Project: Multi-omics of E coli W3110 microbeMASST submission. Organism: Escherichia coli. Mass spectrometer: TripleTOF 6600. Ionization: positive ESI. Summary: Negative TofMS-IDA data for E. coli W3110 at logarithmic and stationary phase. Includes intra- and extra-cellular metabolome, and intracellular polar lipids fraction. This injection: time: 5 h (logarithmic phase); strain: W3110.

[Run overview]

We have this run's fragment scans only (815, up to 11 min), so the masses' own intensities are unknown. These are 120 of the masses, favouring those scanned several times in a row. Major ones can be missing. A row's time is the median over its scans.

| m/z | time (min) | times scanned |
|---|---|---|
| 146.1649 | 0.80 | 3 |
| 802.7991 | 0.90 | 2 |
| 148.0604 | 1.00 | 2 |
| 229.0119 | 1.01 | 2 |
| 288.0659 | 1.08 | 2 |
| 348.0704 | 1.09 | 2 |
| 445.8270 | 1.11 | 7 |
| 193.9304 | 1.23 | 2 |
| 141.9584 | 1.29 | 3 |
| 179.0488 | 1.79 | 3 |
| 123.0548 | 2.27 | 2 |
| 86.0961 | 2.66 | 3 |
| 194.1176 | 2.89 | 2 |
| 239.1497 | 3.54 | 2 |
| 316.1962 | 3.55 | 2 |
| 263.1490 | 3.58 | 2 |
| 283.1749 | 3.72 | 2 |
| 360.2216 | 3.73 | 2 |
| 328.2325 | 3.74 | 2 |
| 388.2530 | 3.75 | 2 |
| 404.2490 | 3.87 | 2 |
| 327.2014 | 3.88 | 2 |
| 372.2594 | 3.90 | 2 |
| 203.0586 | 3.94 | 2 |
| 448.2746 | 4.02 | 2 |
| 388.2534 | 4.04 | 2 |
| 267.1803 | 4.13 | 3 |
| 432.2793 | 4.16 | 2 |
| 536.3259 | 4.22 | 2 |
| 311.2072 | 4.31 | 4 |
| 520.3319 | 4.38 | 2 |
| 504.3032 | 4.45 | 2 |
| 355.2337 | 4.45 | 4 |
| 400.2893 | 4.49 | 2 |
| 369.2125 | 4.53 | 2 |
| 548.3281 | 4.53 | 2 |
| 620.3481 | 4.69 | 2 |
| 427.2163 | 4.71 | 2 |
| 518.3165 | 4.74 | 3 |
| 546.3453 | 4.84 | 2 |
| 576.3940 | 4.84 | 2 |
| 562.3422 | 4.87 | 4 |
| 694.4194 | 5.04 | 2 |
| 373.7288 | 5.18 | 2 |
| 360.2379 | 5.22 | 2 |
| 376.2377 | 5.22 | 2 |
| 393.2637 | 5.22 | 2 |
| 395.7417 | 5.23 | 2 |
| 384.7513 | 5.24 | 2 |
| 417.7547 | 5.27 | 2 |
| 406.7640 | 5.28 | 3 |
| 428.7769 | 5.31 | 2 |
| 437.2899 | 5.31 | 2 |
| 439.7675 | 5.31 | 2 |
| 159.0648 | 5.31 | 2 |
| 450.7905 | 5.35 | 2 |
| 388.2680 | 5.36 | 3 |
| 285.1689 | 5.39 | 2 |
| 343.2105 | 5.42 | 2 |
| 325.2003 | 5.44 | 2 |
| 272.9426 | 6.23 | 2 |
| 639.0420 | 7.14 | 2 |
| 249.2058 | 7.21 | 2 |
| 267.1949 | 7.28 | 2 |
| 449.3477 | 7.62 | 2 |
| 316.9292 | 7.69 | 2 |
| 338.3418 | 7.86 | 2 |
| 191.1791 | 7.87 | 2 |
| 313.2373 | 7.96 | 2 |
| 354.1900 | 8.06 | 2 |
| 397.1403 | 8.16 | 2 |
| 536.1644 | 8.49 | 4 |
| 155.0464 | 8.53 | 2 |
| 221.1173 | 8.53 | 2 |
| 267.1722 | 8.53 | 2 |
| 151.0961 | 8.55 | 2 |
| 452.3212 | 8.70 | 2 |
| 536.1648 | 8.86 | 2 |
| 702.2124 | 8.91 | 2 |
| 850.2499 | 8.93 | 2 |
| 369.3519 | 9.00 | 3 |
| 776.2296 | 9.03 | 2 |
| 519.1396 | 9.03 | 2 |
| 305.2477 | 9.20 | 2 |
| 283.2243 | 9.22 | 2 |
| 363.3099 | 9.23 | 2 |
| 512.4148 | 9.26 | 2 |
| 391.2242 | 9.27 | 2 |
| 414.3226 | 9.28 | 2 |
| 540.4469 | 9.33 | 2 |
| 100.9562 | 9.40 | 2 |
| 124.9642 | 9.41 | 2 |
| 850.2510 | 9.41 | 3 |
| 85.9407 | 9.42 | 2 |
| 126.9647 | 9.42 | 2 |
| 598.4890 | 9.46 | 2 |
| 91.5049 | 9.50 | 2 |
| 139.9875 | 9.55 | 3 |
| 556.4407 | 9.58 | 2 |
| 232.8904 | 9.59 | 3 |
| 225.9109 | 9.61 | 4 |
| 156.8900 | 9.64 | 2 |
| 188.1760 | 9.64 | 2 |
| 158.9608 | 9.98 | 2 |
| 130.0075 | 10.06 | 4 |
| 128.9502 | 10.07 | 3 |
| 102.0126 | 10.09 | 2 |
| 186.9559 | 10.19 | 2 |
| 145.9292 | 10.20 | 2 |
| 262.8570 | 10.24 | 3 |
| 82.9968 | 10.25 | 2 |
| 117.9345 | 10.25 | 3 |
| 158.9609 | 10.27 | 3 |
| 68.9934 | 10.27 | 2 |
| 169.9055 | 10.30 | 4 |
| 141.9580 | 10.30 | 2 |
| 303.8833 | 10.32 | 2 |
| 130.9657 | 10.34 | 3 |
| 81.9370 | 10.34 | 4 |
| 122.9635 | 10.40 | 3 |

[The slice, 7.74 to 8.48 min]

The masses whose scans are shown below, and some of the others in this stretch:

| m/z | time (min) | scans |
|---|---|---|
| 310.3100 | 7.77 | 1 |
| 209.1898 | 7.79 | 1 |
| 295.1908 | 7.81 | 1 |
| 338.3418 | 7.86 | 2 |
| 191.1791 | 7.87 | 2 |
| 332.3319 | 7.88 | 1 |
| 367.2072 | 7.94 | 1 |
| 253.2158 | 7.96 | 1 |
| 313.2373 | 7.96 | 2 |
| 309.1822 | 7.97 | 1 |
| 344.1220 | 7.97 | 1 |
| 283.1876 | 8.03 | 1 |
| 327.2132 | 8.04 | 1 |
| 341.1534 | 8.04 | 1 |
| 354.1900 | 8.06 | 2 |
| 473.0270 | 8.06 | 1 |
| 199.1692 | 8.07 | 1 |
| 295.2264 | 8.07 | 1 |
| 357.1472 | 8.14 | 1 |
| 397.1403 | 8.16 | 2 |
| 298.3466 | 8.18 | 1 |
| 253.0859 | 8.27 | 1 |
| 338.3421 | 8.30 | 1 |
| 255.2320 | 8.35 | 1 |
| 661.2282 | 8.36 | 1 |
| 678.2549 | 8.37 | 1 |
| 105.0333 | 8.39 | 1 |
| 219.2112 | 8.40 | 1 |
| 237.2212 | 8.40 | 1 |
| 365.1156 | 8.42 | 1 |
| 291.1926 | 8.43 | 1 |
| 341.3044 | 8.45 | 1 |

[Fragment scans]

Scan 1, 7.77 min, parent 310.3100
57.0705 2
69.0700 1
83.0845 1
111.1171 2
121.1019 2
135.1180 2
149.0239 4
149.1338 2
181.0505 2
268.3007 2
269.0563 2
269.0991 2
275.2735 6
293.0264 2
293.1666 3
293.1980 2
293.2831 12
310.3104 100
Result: Tentatively the lipid FA 20:1 amide (C20H39NO, [M+H]+).
Peak assignments: 310.3104 precursor | 293.2831 C20H37O+ (loss of NH3) | 275.2735 C20H35+ (loss of H2O + NH3) | 268.3007 C18H38N+ (loss of C2H2O) | 121.1019 C9H13+ | 111.1171 C8H15+ | 83.0845 C6H11+ | 69.0700 C5H9+ | 57.0705 C4H9+

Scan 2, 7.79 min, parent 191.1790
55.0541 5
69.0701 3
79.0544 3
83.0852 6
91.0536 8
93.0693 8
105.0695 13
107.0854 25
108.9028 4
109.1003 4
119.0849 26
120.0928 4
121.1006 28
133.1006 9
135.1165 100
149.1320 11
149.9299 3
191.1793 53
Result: Ion formula C14H23+; adduct and structure open.
Peak assignments: 191.1793 precursor | 149.1320 C11H17+ (loss of C3H6) | 135.1165 C10H15+ (loss of C4H8) | 133.1006 C10H13+ (loss of C4H10) | 121.1006 C9H13+ (loss of C5H10) | 119.0849 C9H11+ (loss of C5H12) | 109.1003 C8H13+ (loss of C6H10) | 107.0854 C8H11+ (loss of C6H12) | 105.0695 C8H9+ (loss of C6H14) | 93.0693 C7H9+ (loss of C7H14) | 91.0536 C7H7+ | 83.0852 C6H11+ | 55.0541 C4H7+

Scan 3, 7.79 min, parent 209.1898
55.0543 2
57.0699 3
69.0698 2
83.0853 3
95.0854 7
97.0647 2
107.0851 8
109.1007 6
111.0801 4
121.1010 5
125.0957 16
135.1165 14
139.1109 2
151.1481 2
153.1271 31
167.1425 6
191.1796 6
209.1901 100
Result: Ion formula C14H25O+; adduct and structure open.
Peak assignments: 209.1901 precursor | 191.1796 C14H23+ (loss of H2O) | 167.1425 C11H19O+ (loss of C3H6) | 153.1271 C10H17O+ (loss of C4H8) | 151.1481 C11H19+ (loss of C3H6O) | 139.1109 C9H15O+ (loss of C5H10) | 135.1165 C10H15+ (loss of C4H10O) | 125.0957 C8H13O+ (loss of C6H12) | 121.1010 C9H13+ (loss of C5H12O) | 111.0801 C7H11O+ (loss of C7H14) | 109.1007 C8H13+ | 107.0851 C8H11+ | 97.0647 C6H9O+ | 95.0854 C7H11+ | 83.0853 C6H11+ | 69.0698 C5H9+ | 57.0699 C4H9+ | 55.0543 C4H7+

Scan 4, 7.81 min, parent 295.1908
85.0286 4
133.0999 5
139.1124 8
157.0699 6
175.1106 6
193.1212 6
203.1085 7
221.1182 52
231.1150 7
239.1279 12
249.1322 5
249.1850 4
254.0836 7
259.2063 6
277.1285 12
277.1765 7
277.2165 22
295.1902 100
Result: Ion formula C17H27O4+; adduct and structure open. This scan alone may not settle the call.

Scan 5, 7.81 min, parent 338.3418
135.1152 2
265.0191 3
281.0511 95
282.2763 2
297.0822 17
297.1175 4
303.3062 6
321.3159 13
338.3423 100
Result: Best ion formula, uncertain: C22H44NO+. The call may need more than this one scan.

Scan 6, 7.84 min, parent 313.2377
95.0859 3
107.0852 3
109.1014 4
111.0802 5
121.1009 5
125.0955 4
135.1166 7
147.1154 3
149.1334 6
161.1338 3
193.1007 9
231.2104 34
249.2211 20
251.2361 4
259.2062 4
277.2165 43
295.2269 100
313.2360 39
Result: Ion formula C18H33O4+; adduct and structure open.
Peak assignments: 313.2360 precursor | 295.2269 C18H31O3+ (loss of H2O) | 277.2165 C18H29O2+ (loss of 2 H2O) | 251.2361 C17H31O+ (loss of CH2O3) | 249.2211 C17H29O+ (loss of CH2O2 + H2O) | 231.2104 C17H27+ | 135.1166 C10H15+ | 125.0955 C8H13O+ | 121.1009 C9H13+ | 111.0802 C7H11O+ | 109.1014 C8H13+

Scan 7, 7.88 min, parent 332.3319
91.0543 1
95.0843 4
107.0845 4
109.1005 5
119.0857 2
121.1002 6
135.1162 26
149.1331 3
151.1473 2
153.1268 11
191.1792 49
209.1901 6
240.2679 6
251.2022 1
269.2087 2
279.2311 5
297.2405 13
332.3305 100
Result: Ion formula C23H42N+; adduct and structure open.
Peak assignments: 332.3305 precursor | 240.2679 C16H34N+ (loss of C7H8) | 191.1792 C14H23+ | 149.1331 C11H17+ | 135.1162 C10H15+ | 121.1002 C9H13+ | 109.1005 C8H13+ | 107.0845 C8H11+ | 95.0843 C7H11+

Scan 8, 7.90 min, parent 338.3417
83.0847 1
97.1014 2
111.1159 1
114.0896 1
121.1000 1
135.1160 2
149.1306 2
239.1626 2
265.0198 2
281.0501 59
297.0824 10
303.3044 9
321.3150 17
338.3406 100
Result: Ion formula C22H44NO+; adduct and structure open.

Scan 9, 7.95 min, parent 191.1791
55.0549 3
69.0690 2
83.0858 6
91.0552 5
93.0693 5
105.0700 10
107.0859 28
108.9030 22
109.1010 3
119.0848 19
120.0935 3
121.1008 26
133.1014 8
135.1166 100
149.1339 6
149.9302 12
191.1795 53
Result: Ion formula C14H23+; adduct and structure open.
Peak assignments: 191.1795 precursor | 135.1166 C10H15+ (loss of C4H8) | 133.1014 C10H13+ (loss of C4H10) | 121.1008 C9H13+ (loss of C5H10) | 119.0848 C9H11+ (loss of C5H12) | 107.0859 C8H11+ (loss of C6H12) | 105.0700 C8H9+ (loss of C6H14) | 93.0693 C7H9+ (loss of C7H14) | 83.0858 C6H11+

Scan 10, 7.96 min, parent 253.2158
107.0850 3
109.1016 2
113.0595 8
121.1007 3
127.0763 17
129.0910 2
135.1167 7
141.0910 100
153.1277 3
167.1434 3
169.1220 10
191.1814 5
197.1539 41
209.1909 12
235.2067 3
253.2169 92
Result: Ion formula C16H29O2+; adduct and structure open.
Peak assignments: 253.2169 precursor | 197.1539 C12H21O2+ (loss of C4H8) | 169.1220 C10H17O2+ (loss of C6H12) | 141.0910 C8H13O2+ | 135.1167 C10H15+ | 113.0595 C6H9O2+

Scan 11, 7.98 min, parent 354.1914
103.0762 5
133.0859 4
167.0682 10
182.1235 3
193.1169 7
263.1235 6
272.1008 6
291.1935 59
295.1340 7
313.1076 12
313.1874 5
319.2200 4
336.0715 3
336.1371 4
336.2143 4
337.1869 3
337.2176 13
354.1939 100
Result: Ranked ion formulas (unconfirmed): C18H28NO6+, score 0.12. Small ions: 133.0859 C6H13O3+, 103.0762 C5H11O2+.

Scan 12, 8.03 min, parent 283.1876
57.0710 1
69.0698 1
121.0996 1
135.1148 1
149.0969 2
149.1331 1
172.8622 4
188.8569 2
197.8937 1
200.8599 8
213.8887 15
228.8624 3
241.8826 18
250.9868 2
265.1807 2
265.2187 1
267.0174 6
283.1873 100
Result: Best ion formula, uncertain: C11H27N2O6+. The call may need more than this one scan.

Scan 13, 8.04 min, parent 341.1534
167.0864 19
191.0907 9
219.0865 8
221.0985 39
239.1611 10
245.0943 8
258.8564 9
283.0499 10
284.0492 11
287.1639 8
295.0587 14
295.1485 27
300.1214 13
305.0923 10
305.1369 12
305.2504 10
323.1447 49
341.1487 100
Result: Best ion formula, uncertain: C24H21O2+.

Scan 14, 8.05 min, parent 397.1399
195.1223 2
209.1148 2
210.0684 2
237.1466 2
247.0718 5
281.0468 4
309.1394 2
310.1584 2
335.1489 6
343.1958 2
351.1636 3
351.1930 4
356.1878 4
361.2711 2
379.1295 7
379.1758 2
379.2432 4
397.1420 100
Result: Mass differences fit H2O to 379.1295.

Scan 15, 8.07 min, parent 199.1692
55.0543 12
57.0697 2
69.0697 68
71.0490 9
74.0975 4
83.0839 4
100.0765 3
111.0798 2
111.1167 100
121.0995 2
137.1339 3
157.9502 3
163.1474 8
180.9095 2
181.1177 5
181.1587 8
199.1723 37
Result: Ion formula C12H23O2+; adduct and structure open.
Peak assignments: 181.1587 C12H21O+ (loss of H2O) | 163.1474 C12H19+ (loss of 2 H2O) | 111.1167 C8H15+ (loss of C4H8O2) | 71.0490 C4H7O+ | 69.0697 C5H9+ | 55.0543 C4H7+
Structure candidates for C12H24O3 [M+H-H2O]+, most likely first: CC(C)C(=O)OCC(C)(C)C(O)C(C)C 0.16 | not listed 0.84

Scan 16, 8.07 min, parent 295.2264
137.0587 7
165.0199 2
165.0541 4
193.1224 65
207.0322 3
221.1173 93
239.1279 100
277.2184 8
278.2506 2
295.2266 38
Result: Best ion formula, uncertain: C18H31O3+. This scan alone may not settle the call. Some main peaks are unassigned, so the spectrum may be mixed.

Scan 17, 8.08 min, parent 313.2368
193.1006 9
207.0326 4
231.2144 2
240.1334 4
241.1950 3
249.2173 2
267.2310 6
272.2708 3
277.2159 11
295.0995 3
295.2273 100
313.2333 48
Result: Ion C18H33O4+, likely [M+H]+ of C18H32O4; structure open.
Peak assignments: 313.2333 precursor | 295.2273 C18H31O3+ (loss of H2O) | 277.2159 C18H29O2+ (loss of 2 H2O) | 267.2310 C17H31O2+ (loss of CH2O2)

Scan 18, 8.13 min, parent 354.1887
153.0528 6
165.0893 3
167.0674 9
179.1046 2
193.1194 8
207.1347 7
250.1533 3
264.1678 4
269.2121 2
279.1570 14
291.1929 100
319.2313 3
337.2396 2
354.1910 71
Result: Ranked ion formulas (unconfirmed): C16H29NNaO6+, score 0.09. Mass differences fit C2H5NO2 to 279.1570.

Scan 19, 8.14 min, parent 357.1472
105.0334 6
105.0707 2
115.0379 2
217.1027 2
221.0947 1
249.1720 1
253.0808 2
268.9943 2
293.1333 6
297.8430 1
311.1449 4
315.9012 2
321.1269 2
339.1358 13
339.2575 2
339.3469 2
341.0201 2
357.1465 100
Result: Mass differences fit H2O to 339.1358.

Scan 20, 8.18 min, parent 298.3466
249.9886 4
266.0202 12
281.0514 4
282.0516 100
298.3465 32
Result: Best ion formula, uncertain: C20H44N+. Some main peaks are unassigned, so the spectrum may be mixed.

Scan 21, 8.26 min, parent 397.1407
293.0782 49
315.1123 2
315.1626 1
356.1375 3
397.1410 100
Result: Ranked ion formulas (unconfirmed): C19H26O7P+, score 0.80; C24H22NaO4+, score 0.13. The first would be C19H25O7P as [M+H]+.

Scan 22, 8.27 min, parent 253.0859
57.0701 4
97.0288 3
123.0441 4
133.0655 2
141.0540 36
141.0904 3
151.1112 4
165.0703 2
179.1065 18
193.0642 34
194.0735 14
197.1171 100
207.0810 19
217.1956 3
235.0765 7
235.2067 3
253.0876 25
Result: Best ion formula, uncertain: C16H13O3+.

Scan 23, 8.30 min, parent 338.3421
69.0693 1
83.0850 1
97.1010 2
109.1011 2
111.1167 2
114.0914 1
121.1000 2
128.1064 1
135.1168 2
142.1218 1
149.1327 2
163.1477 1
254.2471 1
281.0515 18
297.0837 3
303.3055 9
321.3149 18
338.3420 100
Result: Ion formula C22H44NO+; adduct and structure open.
Peak assignments: 338.3420 precursor | 321.3149 C22H41O+ (loss of NH3) | 303.3055 C22H39+ (loss of H2O + NH3) | 254.2471 C16H32NO+ (loss of C6H12) | 163.1477 C12H19+ | 149.1327 C11H17+ | 142.1218 C8H16NO+ | 135.1168 C10H15+ | 128.1064 C7H14NO+ | 121.1000 C9H13+ | 114.0914 C6H12NO+ | 111.1167 C8H15+ | 109.1011 C8H13+ | 97.1010 C7H13+ | 83.0850 C6H11+ | 69.0693 C5H9+

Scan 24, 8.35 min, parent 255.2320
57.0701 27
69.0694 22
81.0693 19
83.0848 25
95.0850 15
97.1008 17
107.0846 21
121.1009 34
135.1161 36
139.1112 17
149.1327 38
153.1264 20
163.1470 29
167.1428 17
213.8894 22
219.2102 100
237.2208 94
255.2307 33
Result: Ion formula C16H31O2+; adduct and structure open.
Peak assignments: 255.2307 precursor | 237.2208 C16H29O+ (loss of H2O) | 219.2102 C16H27+ (loss of 2 H2O) | 167.1428 C11H19O+ (loss of C5H12O) | 153.1264 C10H17O+ | 139.1112 C9H15O+ | 135.1161 C10H15+ | 121.1009 C9H13+ | 107.0846 C8H11+ | 97.1008 C7H13+ | 95.0850 C7H11+ | 83.0848 C6H11+ | 81.0693 C6H9+ | 69.0694 C5H9+ | 57.0701 C4H9+

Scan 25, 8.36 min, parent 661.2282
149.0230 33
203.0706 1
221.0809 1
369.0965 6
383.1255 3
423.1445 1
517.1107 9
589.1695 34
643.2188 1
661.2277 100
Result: Best ion formula, uncertain: C36H37O12+.
Peak assignments: 661.2277 precursor | 589.1695 C32H29O11+ (loss of C4H8O) | 517.1107 C28H21O10+ | 383.1255 C25H19O4+ | 369.0965 C20H17O7+ | 221.0809 C12H13O4+ | 149.0230 C8H5O3+
Structure candidates for C36H36O12 [M+H]+, most likely first: O=C1OCCCCOC(=O)c2ccc(cc2)C(=O)OCCCCOC(=O)c2ccc(cc2)C(=O)OCCCCOC(=O)c2ccc1cc2 0.23 | O=C1OCCCCOC(=O)c2cccc(c2)C(=O)OCCCCOC(=O)c2cccc(c2)C(=O)OCCCCOC(=O)c2cccc1c2 (in silico) 0.03 | not listed 0.74

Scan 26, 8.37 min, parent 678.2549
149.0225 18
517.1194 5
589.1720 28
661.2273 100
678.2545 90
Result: Ranked ion formulas (unconfirmed): C36H40NO12+, score 0.26. Mass differences fit NH3 to 661.2273.

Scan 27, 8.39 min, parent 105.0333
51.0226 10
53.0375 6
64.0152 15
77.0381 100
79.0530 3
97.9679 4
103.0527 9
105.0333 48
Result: Ion formula C7H5O+; adduct and structure open.
Peak assignments: 105.0333 precursor | 77.0381 C6H5+ (loss of CO) | 51.0226 C4H3+ (loss of C3H2O)
Structure candidates for C7H4O [M+H]+, most likely first: hept-2-en-4,6-diynal, C#CC#CC=CC=O 0.16 | not listed 0.84

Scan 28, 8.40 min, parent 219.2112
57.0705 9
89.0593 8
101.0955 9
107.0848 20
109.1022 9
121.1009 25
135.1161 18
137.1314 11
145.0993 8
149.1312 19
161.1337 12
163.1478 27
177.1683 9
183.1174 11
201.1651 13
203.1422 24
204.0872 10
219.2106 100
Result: Ion formula C16H27+; adduct and structure open.

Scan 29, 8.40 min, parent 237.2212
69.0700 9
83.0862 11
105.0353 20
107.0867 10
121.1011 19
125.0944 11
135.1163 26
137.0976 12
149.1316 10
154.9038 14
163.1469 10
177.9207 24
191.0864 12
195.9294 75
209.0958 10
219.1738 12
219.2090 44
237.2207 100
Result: Ion formula C16H29O+; adduct and structure open.

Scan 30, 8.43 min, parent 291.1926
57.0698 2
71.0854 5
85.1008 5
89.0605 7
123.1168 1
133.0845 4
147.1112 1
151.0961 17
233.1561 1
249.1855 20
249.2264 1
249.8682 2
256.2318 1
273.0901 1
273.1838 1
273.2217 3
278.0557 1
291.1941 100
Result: Best ion formula, uncertain: C18H27O3+.
Peak assignments: 291.1941 precursor | 273.1838 C18H25O2+ (loss of H2O) | 249.1855 C16H25O2+ (loss of C2H2O) | 85.1008 C6H13+ | 71.0854 C5H11+ | 57.0698 C4H9+

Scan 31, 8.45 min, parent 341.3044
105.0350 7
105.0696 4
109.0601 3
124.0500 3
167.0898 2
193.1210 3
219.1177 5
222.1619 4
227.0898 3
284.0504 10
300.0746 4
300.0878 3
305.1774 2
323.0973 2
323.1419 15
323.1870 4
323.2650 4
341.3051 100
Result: Small ions: 105.0696 C8H9+.

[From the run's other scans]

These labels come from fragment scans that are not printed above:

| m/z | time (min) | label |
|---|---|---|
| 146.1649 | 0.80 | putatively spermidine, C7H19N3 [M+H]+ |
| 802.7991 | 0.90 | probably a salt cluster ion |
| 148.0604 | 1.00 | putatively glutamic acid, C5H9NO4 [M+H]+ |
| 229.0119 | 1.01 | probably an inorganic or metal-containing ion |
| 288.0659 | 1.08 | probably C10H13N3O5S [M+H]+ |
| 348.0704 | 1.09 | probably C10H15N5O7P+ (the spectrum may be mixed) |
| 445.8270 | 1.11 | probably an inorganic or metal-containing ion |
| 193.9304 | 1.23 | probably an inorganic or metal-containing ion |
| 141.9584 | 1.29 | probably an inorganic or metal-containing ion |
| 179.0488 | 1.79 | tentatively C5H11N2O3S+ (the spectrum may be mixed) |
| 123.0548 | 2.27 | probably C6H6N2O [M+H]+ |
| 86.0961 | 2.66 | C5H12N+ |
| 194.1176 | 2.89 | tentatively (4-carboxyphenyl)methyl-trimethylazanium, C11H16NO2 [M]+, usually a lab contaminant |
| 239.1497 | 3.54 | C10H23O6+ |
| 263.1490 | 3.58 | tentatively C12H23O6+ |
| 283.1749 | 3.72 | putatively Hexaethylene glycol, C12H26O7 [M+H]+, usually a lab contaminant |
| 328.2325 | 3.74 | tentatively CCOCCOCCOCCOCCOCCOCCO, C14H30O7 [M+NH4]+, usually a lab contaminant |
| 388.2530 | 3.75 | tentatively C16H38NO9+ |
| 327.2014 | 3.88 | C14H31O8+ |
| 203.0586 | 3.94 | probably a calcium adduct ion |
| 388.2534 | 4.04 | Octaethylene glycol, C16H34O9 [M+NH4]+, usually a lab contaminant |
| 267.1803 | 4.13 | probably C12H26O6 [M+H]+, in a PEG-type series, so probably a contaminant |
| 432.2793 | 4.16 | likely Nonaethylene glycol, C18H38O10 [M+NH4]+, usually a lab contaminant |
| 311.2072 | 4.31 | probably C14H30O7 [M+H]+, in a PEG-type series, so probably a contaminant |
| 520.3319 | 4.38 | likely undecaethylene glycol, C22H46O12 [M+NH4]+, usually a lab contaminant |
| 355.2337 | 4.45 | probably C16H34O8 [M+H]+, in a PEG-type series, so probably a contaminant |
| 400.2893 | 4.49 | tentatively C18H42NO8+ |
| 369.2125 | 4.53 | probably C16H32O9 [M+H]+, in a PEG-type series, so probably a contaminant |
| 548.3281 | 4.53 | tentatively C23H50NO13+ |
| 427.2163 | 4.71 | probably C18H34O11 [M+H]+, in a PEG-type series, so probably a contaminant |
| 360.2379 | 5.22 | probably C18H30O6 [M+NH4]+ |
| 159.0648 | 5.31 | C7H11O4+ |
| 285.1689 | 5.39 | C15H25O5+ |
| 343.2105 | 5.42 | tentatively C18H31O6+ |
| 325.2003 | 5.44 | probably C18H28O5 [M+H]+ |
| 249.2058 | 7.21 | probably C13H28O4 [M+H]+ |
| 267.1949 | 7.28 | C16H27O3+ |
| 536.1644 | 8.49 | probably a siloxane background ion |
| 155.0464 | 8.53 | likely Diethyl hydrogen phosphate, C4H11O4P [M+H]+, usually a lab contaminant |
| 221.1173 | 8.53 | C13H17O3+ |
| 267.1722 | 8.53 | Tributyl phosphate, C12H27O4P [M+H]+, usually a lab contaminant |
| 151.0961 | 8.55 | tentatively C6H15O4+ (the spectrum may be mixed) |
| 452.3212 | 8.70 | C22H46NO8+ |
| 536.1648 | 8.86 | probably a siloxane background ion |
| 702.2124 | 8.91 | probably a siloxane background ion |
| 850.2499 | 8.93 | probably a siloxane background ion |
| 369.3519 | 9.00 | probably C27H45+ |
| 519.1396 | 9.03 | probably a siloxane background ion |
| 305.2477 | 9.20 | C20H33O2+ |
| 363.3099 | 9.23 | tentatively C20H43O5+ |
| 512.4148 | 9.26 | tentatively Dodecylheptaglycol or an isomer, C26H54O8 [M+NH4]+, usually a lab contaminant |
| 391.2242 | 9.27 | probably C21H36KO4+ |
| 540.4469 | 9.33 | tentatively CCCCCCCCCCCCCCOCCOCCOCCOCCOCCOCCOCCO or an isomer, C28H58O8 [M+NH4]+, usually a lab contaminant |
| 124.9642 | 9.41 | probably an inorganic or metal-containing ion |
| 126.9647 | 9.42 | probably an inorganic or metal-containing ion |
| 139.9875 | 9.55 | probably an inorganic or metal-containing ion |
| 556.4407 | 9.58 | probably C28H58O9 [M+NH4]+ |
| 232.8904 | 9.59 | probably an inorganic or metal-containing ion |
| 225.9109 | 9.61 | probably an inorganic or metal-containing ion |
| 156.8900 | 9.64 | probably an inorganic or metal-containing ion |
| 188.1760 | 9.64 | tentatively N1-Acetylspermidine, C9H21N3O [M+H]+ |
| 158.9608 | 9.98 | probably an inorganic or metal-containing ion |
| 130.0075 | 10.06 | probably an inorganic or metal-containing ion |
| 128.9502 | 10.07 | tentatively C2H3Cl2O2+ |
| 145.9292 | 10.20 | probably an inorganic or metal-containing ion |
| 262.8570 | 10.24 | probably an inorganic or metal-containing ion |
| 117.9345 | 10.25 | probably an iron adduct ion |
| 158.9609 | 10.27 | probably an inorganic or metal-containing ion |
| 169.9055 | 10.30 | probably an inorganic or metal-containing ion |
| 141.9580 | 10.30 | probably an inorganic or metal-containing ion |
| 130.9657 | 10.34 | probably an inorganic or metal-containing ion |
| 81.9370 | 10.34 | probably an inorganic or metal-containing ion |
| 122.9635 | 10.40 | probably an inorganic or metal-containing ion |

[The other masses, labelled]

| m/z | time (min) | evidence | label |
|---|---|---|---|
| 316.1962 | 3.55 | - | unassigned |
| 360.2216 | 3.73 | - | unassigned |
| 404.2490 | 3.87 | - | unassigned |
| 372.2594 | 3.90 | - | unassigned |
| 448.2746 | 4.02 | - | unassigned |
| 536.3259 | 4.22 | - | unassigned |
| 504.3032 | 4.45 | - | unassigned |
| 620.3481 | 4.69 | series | probably a PEG-type polymer or detergent, in a series with steps of C2H4O |
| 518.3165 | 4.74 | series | probably a PEG-type polymer or detergent, in a series with steps of C2H4O |
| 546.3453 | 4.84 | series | probably a PEG-type polymer or detergent, in a series with steps of C2H4O |
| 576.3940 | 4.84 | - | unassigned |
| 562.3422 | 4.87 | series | probably a PEG-type polymer or detergent, in a series with steps of C2H4O |
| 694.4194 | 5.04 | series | probably a PEG-type polymer or detergent, in a series with steps of C2H4O |
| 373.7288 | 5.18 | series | probably a PEG-type polymer or detergent, in a series with steps of C2H4O |
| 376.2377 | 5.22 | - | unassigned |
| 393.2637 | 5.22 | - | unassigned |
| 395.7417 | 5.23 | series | probably a PEG-type polymer or detergent, in a series with steps of C2H4O |
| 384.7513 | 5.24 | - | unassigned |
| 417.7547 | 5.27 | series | probably a PEG-type polymer or detergent, in a series with steps of C2H4O |
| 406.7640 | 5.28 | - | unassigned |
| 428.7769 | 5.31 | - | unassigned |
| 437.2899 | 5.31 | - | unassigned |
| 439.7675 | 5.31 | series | probably a PEG-type polymer or detergent, in a series with steps of C2H4O |
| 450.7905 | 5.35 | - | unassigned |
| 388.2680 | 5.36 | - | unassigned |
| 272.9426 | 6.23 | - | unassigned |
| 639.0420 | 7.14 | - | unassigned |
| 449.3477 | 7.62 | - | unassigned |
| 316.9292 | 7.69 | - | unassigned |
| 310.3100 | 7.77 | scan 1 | tentatively FA 20:1 amide, C20H39NO [M+H]+ |
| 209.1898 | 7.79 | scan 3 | C14H25O+ |
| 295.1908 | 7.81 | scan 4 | probably C17H27O4+ |
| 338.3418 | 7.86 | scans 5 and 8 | tentatively C22H44NO+ |
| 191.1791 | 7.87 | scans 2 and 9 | C14H23+ |
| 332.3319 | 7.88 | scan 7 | C23H42N+ |
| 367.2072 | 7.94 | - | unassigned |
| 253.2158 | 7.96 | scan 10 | C16H29O2+ |
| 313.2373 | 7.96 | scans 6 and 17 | probably C18H32O4 [M+H]+ |
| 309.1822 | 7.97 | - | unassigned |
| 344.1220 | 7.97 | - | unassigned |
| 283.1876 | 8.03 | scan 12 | tentatively C11H27N2O6+ |
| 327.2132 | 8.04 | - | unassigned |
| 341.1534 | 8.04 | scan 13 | tentatively C24H21O2+ |
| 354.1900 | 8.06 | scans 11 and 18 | unassigned |
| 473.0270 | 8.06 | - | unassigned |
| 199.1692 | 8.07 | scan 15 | C12H23O2+ |
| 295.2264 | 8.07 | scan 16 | tentatively C18H31O3+ (the spectrum may be mixed) |
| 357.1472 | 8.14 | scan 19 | unassigned |
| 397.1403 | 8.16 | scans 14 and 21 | unassigned |
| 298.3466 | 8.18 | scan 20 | tentatively C20H44N+ (the spectrum may be mixed) |
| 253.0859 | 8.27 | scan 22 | tentatively C16H13O3+ |
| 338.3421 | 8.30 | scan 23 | C22H44NO+ |
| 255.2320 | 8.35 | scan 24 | C16H31O2+ |
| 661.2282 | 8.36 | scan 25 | tentatively C36H37O12+ |
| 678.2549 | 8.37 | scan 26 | unassigned |
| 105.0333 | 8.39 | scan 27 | C7H5O+ |
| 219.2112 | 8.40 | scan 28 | probably C16H27+ |
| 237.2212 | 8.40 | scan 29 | probably C16H29O+ |
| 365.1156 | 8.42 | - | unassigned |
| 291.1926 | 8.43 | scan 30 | tentatively C18H27O3+ |
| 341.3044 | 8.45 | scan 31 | unassigned |
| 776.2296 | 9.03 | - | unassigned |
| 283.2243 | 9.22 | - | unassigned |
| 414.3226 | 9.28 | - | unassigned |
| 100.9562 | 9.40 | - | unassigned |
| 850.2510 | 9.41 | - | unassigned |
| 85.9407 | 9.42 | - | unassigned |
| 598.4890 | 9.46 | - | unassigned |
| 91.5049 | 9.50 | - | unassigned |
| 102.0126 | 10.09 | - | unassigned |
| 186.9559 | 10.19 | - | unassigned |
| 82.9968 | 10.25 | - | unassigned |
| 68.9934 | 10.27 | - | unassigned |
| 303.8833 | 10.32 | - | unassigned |